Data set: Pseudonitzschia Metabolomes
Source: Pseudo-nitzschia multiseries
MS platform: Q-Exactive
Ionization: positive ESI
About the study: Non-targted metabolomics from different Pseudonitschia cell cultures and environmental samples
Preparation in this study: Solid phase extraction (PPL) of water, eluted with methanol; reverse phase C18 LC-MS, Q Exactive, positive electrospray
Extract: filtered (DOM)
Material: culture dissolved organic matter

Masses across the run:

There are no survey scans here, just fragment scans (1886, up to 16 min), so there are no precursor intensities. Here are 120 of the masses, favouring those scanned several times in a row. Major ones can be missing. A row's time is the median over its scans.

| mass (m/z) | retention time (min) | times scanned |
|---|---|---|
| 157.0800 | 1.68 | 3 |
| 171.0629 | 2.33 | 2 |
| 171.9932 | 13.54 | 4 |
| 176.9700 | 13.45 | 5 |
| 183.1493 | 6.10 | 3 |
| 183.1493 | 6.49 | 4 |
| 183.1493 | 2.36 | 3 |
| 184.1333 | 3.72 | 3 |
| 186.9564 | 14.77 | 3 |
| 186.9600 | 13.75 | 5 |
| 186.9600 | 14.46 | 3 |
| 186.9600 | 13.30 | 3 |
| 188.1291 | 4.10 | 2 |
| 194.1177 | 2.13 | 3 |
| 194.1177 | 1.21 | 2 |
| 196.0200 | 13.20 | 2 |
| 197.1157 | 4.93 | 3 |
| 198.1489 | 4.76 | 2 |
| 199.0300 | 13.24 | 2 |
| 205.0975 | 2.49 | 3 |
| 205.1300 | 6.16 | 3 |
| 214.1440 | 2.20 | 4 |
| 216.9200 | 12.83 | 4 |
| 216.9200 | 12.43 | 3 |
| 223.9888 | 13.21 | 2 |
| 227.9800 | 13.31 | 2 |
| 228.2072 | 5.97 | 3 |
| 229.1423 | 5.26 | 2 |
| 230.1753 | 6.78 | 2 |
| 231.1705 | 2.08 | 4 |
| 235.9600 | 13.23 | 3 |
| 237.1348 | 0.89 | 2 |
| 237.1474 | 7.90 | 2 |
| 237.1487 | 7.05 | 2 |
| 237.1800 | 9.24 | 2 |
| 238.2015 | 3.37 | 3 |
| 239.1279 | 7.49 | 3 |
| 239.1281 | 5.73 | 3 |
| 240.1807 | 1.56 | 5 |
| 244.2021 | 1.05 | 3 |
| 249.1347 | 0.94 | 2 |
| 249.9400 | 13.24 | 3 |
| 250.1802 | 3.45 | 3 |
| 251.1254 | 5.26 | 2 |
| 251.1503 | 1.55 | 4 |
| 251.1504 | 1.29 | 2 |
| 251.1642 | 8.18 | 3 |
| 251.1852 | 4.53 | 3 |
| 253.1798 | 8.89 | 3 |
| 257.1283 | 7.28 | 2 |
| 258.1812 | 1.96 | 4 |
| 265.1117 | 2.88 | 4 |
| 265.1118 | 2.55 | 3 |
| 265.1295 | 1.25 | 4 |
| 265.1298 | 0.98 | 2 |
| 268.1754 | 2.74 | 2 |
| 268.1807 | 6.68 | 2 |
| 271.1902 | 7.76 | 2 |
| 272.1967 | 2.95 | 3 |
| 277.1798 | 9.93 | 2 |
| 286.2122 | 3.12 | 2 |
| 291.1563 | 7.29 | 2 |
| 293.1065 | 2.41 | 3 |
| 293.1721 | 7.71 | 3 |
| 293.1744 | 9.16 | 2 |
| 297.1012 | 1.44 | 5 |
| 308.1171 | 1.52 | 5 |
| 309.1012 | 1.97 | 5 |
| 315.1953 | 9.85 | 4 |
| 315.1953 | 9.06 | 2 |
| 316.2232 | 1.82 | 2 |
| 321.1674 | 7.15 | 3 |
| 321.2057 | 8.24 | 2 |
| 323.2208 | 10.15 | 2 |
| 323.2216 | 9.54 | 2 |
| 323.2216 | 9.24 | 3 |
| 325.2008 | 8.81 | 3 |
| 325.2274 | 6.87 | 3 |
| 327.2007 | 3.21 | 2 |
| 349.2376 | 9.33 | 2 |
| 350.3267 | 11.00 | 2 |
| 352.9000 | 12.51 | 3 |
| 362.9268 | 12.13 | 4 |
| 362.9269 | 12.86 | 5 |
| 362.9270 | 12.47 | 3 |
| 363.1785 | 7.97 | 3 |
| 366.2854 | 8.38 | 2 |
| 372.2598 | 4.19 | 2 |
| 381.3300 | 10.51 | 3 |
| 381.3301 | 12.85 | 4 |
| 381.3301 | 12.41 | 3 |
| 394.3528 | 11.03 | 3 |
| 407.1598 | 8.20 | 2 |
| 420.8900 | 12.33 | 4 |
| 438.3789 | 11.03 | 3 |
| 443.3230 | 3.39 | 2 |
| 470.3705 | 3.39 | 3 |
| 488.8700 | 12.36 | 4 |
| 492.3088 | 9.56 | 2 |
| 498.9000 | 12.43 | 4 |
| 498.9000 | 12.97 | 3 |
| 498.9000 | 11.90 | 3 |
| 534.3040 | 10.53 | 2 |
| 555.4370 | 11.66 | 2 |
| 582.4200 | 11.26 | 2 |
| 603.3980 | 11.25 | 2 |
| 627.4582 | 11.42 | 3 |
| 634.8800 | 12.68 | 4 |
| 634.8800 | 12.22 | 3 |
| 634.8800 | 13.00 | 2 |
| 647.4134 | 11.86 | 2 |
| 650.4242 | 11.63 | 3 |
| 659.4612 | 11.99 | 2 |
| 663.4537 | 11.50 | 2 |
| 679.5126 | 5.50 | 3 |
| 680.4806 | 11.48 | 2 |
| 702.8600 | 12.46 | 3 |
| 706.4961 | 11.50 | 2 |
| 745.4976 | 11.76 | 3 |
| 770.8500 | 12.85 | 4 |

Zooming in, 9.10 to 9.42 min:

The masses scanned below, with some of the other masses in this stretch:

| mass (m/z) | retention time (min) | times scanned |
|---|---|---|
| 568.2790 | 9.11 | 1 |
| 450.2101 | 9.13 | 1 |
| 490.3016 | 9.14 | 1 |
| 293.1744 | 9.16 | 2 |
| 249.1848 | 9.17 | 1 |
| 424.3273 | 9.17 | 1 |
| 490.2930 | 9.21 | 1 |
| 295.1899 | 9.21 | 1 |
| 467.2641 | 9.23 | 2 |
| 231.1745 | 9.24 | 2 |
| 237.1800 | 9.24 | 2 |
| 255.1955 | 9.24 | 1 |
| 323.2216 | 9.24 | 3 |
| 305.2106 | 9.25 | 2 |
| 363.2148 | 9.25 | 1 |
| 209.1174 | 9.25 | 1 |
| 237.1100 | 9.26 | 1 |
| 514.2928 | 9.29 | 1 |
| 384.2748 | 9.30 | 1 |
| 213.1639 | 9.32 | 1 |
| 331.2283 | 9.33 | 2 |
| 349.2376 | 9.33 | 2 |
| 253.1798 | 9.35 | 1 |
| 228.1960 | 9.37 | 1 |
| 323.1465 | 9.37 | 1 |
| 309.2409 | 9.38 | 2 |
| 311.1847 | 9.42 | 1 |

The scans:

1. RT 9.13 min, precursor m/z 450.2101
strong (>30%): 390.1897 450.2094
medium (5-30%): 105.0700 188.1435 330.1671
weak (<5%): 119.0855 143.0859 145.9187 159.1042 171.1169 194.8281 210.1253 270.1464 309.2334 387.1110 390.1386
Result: Precursor loses C2H4O2 to 390.1897. Tentative formulas, best first: C21H33NNaO8+ 0.57; C16H37NO11P+ 0.11. The first would be C21H33NO8 as [M+Na]+. Assuming C21H33NNaO8+: assigned product ions: 390.1897 C19H29NNaO6+, 330.1671 C17H25NNaO4+, 270.1464 C15H21NNaO2+, 188.1435 C13H18N+, 171.1169 C13H15+, 119.0855 C9H11+, 105.0700 C8H9+.

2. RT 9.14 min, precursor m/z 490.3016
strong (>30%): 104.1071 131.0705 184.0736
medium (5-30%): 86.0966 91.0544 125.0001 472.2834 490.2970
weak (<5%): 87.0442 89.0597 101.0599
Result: Fragments with one fitting formula: 131.0705 C6H11O3+, 104.1071 C5H14NO+, 91.0544 C7H7+, 86.0966 C5H12N+. Possible markers: 104.1071 (choline), 91.0544 (benzyl or tropylium).

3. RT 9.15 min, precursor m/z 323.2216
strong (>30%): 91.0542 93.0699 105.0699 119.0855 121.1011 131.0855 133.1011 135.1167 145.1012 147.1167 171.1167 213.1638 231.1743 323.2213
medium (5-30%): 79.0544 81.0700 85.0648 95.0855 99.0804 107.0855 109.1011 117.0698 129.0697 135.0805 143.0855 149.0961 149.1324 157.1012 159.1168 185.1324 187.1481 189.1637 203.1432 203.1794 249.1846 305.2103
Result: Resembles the [M+H]+ spectrum of Dihydrotestosterone (CC12CCC3C(CCC4CC(=O)CCC43C)C1CCC2O, m/z 291.2319); the precursor differs by +O2. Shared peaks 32, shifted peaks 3. Ion C19H31O4+, neutral C19H30O4. Treat the relationship as a lead only.
Peak assignments: 79.0544 C6H7+ | 81.0700 C6H9+ | 85.0648 C5H9O+ | 91.0542 C7H7+ | 93.0699 C7H9+ | 95.0855 C7H11+ | 99.0804 C6H11O+ | 105.0699 C8H9+ | 107.0855 C8H11+ | 109.1011 C8H13+ | 117.0698 C9H9+ | 119.0855 C9H11+ | 121.1011 C9H13+ | 129.0697 C10H9+ | 131.0855 C10H11+ | 133.1011 C10H13+ | 135.1167 C10H15+ | 143.0855 C11H11+ | 145.1012 C11H13+ | 147.1167 C11H15+ | 149.1324 C11H17+ | 157.1012 C12H13+ | 159.1168 C12H15+ | 171.1167 C13H15+ | 187.1481 C14H19+ | 189.1637 C14H21+ | 203.1794 C15H23+ | 213.1638 C16H21+ | 323.2213 C19H31O4+ precursor

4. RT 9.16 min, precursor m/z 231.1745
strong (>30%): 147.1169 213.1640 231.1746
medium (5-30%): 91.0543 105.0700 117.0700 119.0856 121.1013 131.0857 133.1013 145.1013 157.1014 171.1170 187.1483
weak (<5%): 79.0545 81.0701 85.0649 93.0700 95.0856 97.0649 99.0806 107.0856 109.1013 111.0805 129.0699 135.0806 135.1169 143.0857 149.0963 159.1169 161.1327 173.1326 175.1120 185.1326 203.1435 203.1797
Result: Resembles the [M+H-2H2O]+ spectrum of 5-hydroxyculmorin (CC1(C)C(O)CCC2(C)C3C(O)CC2(C)C(O)C31, m/z 219.1743); the precursor differs by +C. 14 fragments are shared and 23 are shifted. Ion formula C16H23O+. The scaffold is a hypothesis.
Peak assignments: 79.0545 C6H7+ | 81.0701 C6H9+ | 85.0649 C5H9O+ | 91.0543 C7H7+ | 93.0700 C7H9+ | 95.0856 C7H11+ | 97.0649 C6H9O+ | 99.0806 C6H11O+ | 105.0700 C8H9+ | 107.0856 C8H11+ | 109.1013 C8H13+ | 111.0805 C7H11O+ | 117.0700 C9H9+ | 119.0856 C9H11+ | 121.1013 C9H13+ | 129.0699 C10H9+ | 131.0857 C10H11+ | 133.1013 C10H13+ (loss of C6H10O) | 135.0806 C9H11O+ (loss of C7H12) | 135.1169 C10H15+ (loss of C6H8O) | 143.0857 C11H11+ (loss of C5H12O) | 145.1013 C11H13+ (loss of C5H10O) | 147.1169 C11H15+ (loss of C5H8O) | 149.0963 C10H13O+ (loss of C6H10) | 157.1014 C12H13+ (loss of C4H10O) | 159.1169 C12H15+ (loss of C4H8O) | 161.1327 C12H17+ (loss of C4H6O) | 171.1170 C13H15+ (loss of C3H8O) | 173.1326 C13H17+ (loss of C3H6O) | 175.1120 C12H15O+ (loss of C4H8) | 185.1326 C14H17+ (loss of C2H6O) | 187.1483 C14H19+ (loss of C2H4O) | 203.1797 C15H23+ (loss of CO) | 213.1640 C16H21+ (loss of H2O) | 231.1746 C16H23O+ precursor

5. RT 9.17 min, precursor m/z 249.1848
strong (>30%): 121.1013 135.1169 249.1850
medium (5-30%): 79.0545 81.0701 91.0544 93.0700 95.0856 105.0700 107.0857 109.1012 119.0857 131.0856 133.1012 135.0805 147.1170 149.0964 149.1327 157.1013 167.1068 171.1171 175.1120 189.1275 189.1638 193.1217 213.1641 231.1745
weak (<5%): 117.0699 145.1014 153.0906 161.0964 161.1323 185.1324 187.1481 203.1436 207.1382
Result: Ion formula C16H25O2+; adduct and structure open. (p = 1.00).
Peak assignments: 79.0545 C6H7+ | 81.0701 C6H9+ | 91.0544 C7H7+ | 93.0700 C7H9+ | 95.0856 C7H11+ | 105.0700 C8H9+ | 107.0857 C8H11+ | 109.1012 C8H13+ | 117.0699 C9H9+ | 119.0857 C9H11+ | 121.1013 C9H13+ | 131.0856 C10H11+ | 133.1012 C10H13+ | 135.0805 C9H11O+ | 135.1169 C10H15+ | 145.1014 C11H13+ | 147.1170 C11H15+ | 149.0964 C10H13O+ | 149.1327 C11H17+ | 153.0906 C9H13O2+ (loss of C7H12) | 161.0964 C11H13O+ (loss of C5H12O) | 161.1323 C12H17+ (loss of C4H8O2) | 167.1068 C10H15O2+ (loss of C6H10) | 171.1171 C13H15+ | 175.1120 C12H15O+ (loss of C4H10O) | 185.1324 C14H17+ | 187.1481 C14H19+ (loss of C2H6O2) | 189.1275 C13H17O+ (loss of C3H8O) | 189.1638 C14H21+ (loss of C2H4O2) | 193.1217 C12H17O2+ (loss of C4H8) | 203.1436 C14H19O+ (loss of C2H6O) | 207.1382 C13H19O2+ (loss of C3H6) | 213.1641 C16H21+ (loss of 2 H2O) | 231.1745 C16H23O+ (loss of H2O) | 249.1850 C16H25O2+ precursor

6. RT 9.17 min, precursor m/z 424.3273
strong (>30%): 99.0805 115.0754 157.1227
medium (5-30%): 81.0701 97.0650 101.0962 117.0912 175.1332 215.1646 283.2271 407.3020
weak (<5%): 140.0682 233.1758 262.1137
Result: Tentatively C=CCOCC(C)OCC(C)OCC(C)OCC(C)OCC(C)OCC(C)O (C21H42O7, [M+NH4]+). (p = 0.63). Likely class: Organooxygen compounds.
Chance of each structure for C21H42O7 [M+NH4]+: C=CCOCC(C)OCC(C)OCC(C)OCC(C)OCC(C)OCC(C)O: 63% | not listed: 37%
Peak assignments: 81.0701 C6H9+ | 97.0650 C6H9O+ | 99.0805 C6H11O+ | 101.0962 C6H13O+ | 115.0754 C6H11O2+ | 117.0912 C6H13O2+ | 157.1227 C9H17O2+ | 175.1332 C9H19O3+ | 215.1646 C12H23O3+ | 233.1758 C12H25O4+ | 407.3020 C21H43O7+ (loss of NH3)

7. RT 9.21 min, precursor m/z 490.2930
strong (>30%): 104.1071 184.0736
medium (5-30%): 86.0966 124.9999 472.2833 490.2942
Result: LPC 16:3, C24H44NO7P, [M+H]+; lysophosphatidylcholine by its class-specific fragments. The chain is known only by its carbons and double bonds.
Peak assignments: 86.0966 C5H12N+ | 104.1071 C5H14NO+ | 124.9999 C2H6O4P+ | 184.0736 C5H15NO4P+ | 472.2833 C24H43NO6P+ (loss of H2O) | 490.2942 C24H45NO7P+ precursor

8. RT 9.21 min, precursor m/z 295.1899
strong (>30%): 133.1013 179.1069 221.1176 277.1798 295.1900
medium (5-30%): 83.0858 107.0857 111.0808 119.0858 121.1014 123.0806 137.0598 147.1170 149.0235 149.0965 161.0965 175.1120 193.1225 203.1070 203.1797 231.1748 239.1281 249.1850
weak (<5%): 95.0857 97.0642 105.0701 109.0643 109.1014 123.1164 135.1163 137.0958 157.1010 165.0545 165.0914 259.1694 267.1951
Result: C17H27O4+; most likely C17H26O4 as [M+H]+. No structure assigned. (p = 0.94).
Chance of each structure for C17H26O4 [M+H]+: CC(C)(C)C1=CC(O)(CCC(=O)O)C=C(C(C)(C)C)C1=O: 15% | not listed: 85%
Peak assignments: 83.0858 C6H11+ | 107.0857 C8H11+ | 109.1014 C8H13+ | 111.0808 C7H11O+ | 119.0858 C9H11+ | 121.1014 C9H13+ | 123.0806 C8H11O+ | 133.1013 C10H13+ | 137.0598 C8H9O2+ | 147.1170 C11H15+ | 149.0235 C8H5O3+ | 149.0965 C10H13O+ | 161.0965 C11H13O+ | 175.1120 C12H15O+ | 179.1069 C11H15O2+ | 193.1225 C12H17O2+ | 203.1797 C15H23+ (loss of C2H4O4) | 221.1176 C13H17O3+ (loss of C4H10O) | 231.1748 C16H23O+ (loss of CH2O2 + H2O) | 239.1281 C13H19O4+ (loss of C4H8) | 249.1850 C16H25O2+ (loss of CH2O2) | 259.1694 C17H23O2+ (loss of 2 H2O) | 277.1798 C17H25O3+ (loss of H2O) | 295.1900 C17H27O4+ precursor

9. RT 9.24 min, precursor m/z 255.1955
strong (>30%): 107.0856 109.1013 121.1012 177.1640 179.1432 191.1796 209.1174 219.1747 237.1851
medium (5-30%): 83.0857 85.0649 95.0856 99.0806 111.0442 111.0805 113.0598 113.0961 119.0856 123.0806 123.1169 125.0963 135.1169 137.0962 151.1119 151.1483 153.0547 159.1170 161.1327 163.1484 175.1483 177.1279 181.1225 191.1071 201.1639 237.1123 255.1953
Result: Ion formula C15H27O3+; adduct and structure open. (p = 1.00).
Peak assignments: 83.0857 C6H11+ | 85.0649 C5H9O+ | 95.0856 C7H11+ | 99.0806 C6H11O+ | 107.0856 C8H11+ | 109.1013 C8H13+ | 111.0442 C6H7O2+ | 111.0805 C7H11O+ | 113.0598 C6H9O2+ | 113.0961 C7H13O+ | 119.0856 C9H11+ | 121.1012 C9H13+ | 123.0806 C8H11O+ | 123.1169 C9H15+ | 125.0963 C8H13O+ | 135.1169 C10H15+ | 137.0962 C9H13O+ | 151.1119 C10H15O+ | 151.1483 C11H19+ | 159.1170 C12H15+ | 161.1327 C12H17+ | 163.1484 C12H19+ (loss of C3H8O3) | 175.1483 C13H19+ | 177.1279 C12H17O+ | 177.1640 C13H21+ (loss of C2H6O3) | 179.1432 C12H19O+ (loss of C3H8O2) | 181.1225 C11H17O2+ (loss of C4H10O) | 191.1796 C14H23+ (loss of CH2O2 + H2O) | 201.1639 C15H21+ (loss of 3 H2O) | 219.1747 C15H23O+ (loss of 2 H2O) | 237.1851 C15H25O2+ (loss of H2O) | 255.1953 C15H27O3+ precursor

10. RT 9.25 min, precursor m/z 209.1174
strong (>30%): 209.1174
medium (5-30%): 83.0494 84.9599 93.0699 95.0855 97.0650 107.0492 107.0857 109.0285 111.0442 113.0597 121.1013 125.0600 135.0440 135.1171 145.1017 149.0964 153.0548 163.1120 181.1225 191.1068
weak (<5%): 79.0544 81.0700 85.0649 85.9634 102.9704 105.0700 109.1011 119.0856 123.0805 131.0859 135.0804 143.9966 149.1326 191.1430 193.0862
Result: Ion formula C12H17O3+; adduct and structure open. (p = 1.00).
Peak assignments: 79.0544 C6H7+ | 81.0700 C6H9+ | 83.0494 C5H7O+ | 85.0649 C5H9O+ | 93.0699 C7H9+ | 95.0855 C7H11+ | 97.0650 C6H9O+ | 105.0700 C8H9+ | 107.0492 C7H7O+ | 107.0857 C8H11+ | 109.0285 C6H5O2+ | 109.1011 C8H13+ | 111.0442 C6H7O2+ (loss of C6H10O) | 113.0597 C6H9O2+ (loss of C6H8O) | 119.0856 C9H11+ (loss of C3H6O3) | 121.1013 C9H13+ (loss of C3H4O3) | 123.0805 C8H11O+ (loss of C4H6O2) | 125.0600 C7H9O2+ (loss of C5H8O) | 131.0859 C10H11+ (loss of C2H6O3) | 135.0440 C8H7O2+ (loss of C4H10O) | 135.0804 C9H11O+ (loss of C3H6O2) | 135.1171 C10H15+ (loss of C2H2O3) | 145.1017 C11H13+ (loss of CH2O2 + H2O) | 149.0964 C10H13O+ (loss of C2H4O2) | 153.0548 C8H9O3+ (loss of C4H8) | 163.1120 C11H15O+ (loss of CH2O2) | 181.1225 C11H17O2+ (loss of CO) | 191.1068 C12H15O2+ (loss of H2O) | 193.0862 C11H13O3+ (loss of CH4) | 209.1174 C12H17O3+ precursor

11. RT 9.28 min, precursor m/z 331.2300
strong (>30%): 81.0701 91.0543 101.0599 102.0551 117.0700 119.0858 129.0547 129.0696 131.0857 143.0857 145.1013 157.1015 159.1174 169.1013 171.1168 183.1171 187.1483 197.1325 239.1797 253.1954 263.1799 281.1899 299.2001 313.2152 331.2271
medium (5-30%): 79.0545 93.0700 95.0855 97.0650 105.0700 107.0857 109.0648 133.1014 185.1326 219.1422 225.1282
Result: Fragments with one fitting formula: 131.0857 C10H11+, 129.0696 C10H9+, 129.0547 C6H9O3+, 119.0858 C9H11+, 117.0700 C9H9+, 109.0648 C7H9O+, 107.0857 C8H11+, 105.0700 C8H9+, 102.0551 C4H8NO2+, 101.0599 C5H9O2+, 97.0650 C6H9O+, 95.0855 C7H11+, 93.0700 C7H9+, 91.0543 C7H7+, 81.0701 C6H9+, 79.0545 C6H7+. Possible markers: 91.0543 (benzyl or tropylium).

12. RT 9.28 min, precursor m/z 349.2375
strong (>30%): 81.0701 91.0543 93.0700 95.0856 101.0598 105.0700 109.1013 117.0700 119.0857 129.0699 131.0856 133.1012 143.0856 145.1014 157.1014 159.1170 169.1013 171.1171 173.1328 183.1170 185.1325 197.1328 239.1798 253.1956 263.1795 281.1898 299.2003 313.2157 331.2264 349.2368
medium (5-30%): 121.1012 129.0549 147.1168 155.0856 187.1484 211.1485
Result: Ion formula C21H33O4+; adduct and structure open. (p = 1.00).
Peak assignments: 81.0701 C6H9+ | 91.0543 C7H7+ | 93.0700 C7H9+ | 95.0856 C7H11+ | 101.0598 C5H9O2+ | 105.0700 C8H9+ | 109.1013 C8H13+ | 117.0700 C9H9+ | 119.0857 C9H11+ | 121.1012 C9H13+ | 129.0549 C6H9O3+ | 129.0699 C10H9+ | 131.0856 C10H11+ | 133.1012 C10H13+ | 143.0856 C11H11+ | 145.1014 C11H13+ | 147.1168 C11H15+ | 155.0856 C12H11+ | 157.1014 C12H13+ | 159.1170 C12H15+ | 169.1013 C13H13+ | 171.1171 C13H15+ | 173.1328 C13H17+ | 183.1170 C14H15+ | 185.1325 C14H17+ | 187.1484 C14H19+ | 239.1798 C18H23+ | 253.1956 C19H25+ | 263.1795 C20H23+ | 281.1898 C20H25O+ | 299.2003 C20H27O2+ | 313.2157 C21H29O2+ (loss of 2 H2O) | 331.2264 C21H31O3+ (loss of H2O) | 349.2368 C21H33O4+ precursor

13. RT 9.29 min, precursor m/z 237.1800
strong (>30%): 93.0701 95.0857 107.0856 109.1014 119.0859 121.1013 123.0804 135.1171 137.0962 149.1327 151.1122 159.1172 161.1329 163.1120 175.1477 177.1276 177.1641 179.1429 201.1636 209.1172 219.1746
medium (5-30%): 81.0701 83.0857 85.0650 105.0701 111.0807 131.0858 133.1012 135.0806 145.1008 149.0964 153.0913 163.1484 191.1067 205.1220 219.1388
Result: Unassigned.

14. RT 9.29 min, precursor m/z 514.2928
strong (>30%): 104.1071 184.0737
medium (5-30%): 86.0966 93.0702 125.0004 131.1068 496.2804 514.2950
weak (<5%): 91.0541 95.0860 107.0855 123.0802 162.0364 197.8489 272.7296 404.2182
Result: Level 3: LPC 18:5 | C26H44NO7P | [M+H]+. Double-bond position and branching are not determined.
Peak assignments: 86.0966 C5H12N+ | 91.0541 C7H7+ | 93.0702 C7H9+ | 95.0860 C7H11+ | 104.1071 C5H14NO+ | 107.0855 C8H11+ | 123.0802 C8H11O+ | 125.0004 C2H6O4P+ | 131.1068 C7H15O2+ | 184.0737 C5H15NO4P+ | 514.2950 C26H45NO7P+ precursor

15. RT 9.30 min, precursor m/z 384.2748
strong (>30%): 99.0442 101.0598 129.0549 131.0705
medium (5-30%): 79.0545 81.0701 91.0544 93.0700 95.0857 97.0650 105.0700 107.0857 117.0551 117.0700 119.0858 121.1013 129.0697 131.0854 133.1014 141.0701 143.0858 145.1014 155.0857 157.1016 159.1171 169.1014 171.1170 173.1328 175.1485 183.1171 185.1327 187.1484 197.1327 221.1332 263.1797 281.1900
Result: Probably FA 20:4;O3 methyl ester, C21H34O5, as [M+NH4]+. (p = 0.71).
Peak assignments: 79.0545 C6H7+ | 81.0701 C6H9+ | 91.0544 C7H7+ | 93.0700 C7H9+ | 95.0857 C7H11+ | 97.0650 C6H9O+ | 99.0442 C5H7O2+ | 101.0598 C5H9O2+ | 105.0700 C8H9+ | 107.0857 C8H11+ | 117.0551 C5H9O3+ | 117.0700 C9H9+ | 119.0858 C9H11+ | 121.1013 C9H13+ | 129.0549 C6H9O3+ | 129.0697 C10H9+ | 131.0705 C6H11O3+ | 131.0854 C10H11+ | 133.1014 C10H13+ | 141.0701 C11H9+ | 143.0858 C11H11+ | 145.1014 C11H13+ | 155.0857 C12H11+ | 157.1016 C12H13+ | 159.1171 C12H15+ | 169.1014 C13H13+ | 171.1170 C13H15+ | 173.1328 C13H17+ | 175.1485 C13H19+ | 183.1171 C14H15+ | 185.1327 C14H17+ | 187.1484 C14H19+ | 197.1327 C15H17+ | 281.1900 C20H25O+

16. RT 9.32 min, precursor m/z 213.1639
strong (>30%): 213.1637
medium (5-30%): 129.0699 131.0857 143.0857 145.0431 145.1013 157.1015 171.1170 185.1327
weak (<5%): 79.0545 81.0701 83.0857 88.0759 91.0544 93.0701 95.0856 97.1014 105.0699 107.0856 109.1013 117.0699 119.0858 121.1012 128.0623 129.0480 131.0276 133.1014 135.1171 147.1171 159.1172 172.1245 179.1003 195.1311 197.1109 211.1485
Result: Ion formula C16H21+; adduct and structure open. (p = 1.00).
Peak assignments: 79.0545 C6H7+ | 81.0701 C6H9+ | 83.0857 C6H11+ | 91.0544 C7H7+ | 93.0701 C7H9+ | 95.0856 C7H11+ | 105.0699 C8H9+ | 107.0856 C8H11+ | 109.1013 C8H13+ | 117.0699 C9H9+ (loss of C7H12) | 119.0858 C9H11+ (loss of C7H10) | 121.1012 C9H13+ (loss of C7H8) | 129.0699 C10H9+ (loss of C6H12) | 131.0857 C10H11+ (loss of C6H10) | 133.1014 C10H13+ (loss of C6H8) | 143.0857 C11H11+ (loss of C5H10) | 145.1013 C11H13+ (loss of C5H8) | 147.1171 C11H15+ (loss of C5H6) | 157.1015 C12H13+ (loss of C4H8) | 159.1172 C12H15+ (loss of C4H6) | 171.1170 C13H15+ (loss of C3H6) | 185.1327 C14H17+ (loss of C2H4) | 213.1637 C16H21+ precursor

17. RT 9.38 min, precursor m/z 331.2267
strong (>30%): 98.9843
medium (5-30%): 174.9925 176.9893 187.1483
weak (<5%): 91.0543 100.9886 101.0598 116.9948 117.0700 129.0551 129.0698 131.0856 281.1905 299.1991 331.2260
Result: Ion formula C21H31O3+; adduct and structure open. A better scan would help confirm this. Some main peaks are unassigned, so the spectrum may be mixed.

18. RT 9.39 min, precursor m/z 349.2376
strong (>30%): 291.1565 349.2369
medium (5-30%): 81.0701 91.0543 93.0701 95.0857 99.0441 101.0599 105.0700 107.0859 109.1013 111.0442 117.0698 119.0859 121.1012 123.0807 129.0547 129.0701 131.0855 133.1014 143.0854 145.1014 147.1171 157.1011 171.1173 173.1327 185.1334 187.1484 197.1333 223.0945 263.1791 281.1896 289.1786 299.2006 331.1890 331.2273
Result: Ion formula C21H33O4+; adduct and structure open. (p = 1.00).
Peak assignments: 81.0701 C6H9+ | 91.0543 C7H7+ | 93.0701 C7H9+ | 95.0857 C7H11+ | 99.0441 C5H7O2+ | 101.0599 C5H9O2+ | 105.0700 C8H9+ | 107.0859 C8H11+ | 109.1013 C8H13+ | 111.0442 C6H7O2+ | 117.0698 C9H9+ | 119.0859 C9H11+ | 121.1012 C9H13+ | 123.0807 C8H11O+ | 129.0547 C6H9O3+ | 129.0701 C10H9+ | 131.0855 C10H11+ | 133.1014 C10H13+ | 143.0854 C11H11+ | 145.1014 C11H13+ | 147.1171 C11H15+ | 157.1011 C12H13+ | 171.1173 C13H15+ | 173.1327 C13H17+ | 185.1334 C14H17+ | 187.1484 C14H19+ | 263.1791 C20H23+ | 281.1896 C20H25O+ | 299.2006 C20H27O2+ | 331.2273 C21H31O3+ (loss of H2O) | 349.2369 C21H33O4+ precursor

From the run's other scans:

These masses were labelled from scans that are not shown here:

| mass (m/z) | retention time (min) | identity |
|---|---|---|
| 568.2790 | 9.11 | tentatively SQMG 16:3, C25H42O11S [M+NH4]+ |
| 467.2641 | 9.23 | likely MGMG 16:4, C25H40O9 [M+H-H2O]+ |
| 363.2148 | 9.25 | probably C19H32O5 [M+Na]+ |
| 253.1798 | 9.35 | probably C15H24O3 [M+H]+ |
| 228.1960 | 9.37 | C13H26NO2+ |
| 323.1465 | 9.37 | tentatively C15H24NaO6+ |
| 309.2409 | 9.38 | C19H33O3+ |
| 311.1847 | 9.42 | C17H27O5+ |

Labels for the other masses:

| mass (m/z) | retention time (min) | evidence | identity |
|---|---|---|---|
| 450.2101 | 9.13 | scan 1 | not assigned |
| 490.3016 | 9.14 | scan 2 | not assigned |
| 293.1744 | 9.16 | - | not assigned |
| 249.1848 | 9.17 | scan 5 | C16H25O2+ |
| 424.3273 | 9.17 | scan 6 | tentatively C=CCOCC(C)OCC(C)OCC(C)OCC(C)OCC(C)OCC(C)O, C21H42O7 [M+NH4]+, usually a lab contaminant |
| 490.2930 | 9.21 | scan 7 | LPC 16:3, C24H44NO7P [M+H]+ |
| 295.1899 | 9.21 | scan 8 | probably C17H26O4 [M+H]+ |
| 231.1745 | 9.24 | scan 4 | C16H23O+ |
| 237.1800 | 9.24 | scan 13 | not assigned |
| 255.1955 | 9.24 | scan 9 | C15H27O3+ |
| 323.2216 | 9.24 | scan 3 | probably C19H30O4 [M+H]+ |
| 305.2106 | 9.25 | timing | probably [M+H-H2O]+ of the molecule that gives 323.2216 (C19H30O4) |
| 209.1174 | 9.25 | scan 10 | C12H17O3+ |
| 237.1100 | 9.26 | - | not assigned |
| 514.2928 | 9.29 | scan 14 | LPC 18:5, C26H44NO7P [M+H]+ |
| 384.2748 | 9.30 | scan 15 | likely FA 20:4;O3 methyl ester, C21H34O5 [M+NH4]+ |
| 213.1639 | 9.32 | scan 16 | C16H21+ |
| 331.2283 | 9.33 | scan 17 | probably C21H31O3+ (the spectrum may be mixed) |
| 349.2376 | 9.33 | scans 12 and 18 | C21H33O4+ |

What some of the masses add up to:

- At 9.24 min, 2 masses probably come from one molecule, C19H30O4: 323.2216 [M+H]+ and 305.2106 [M+H-H2O]+.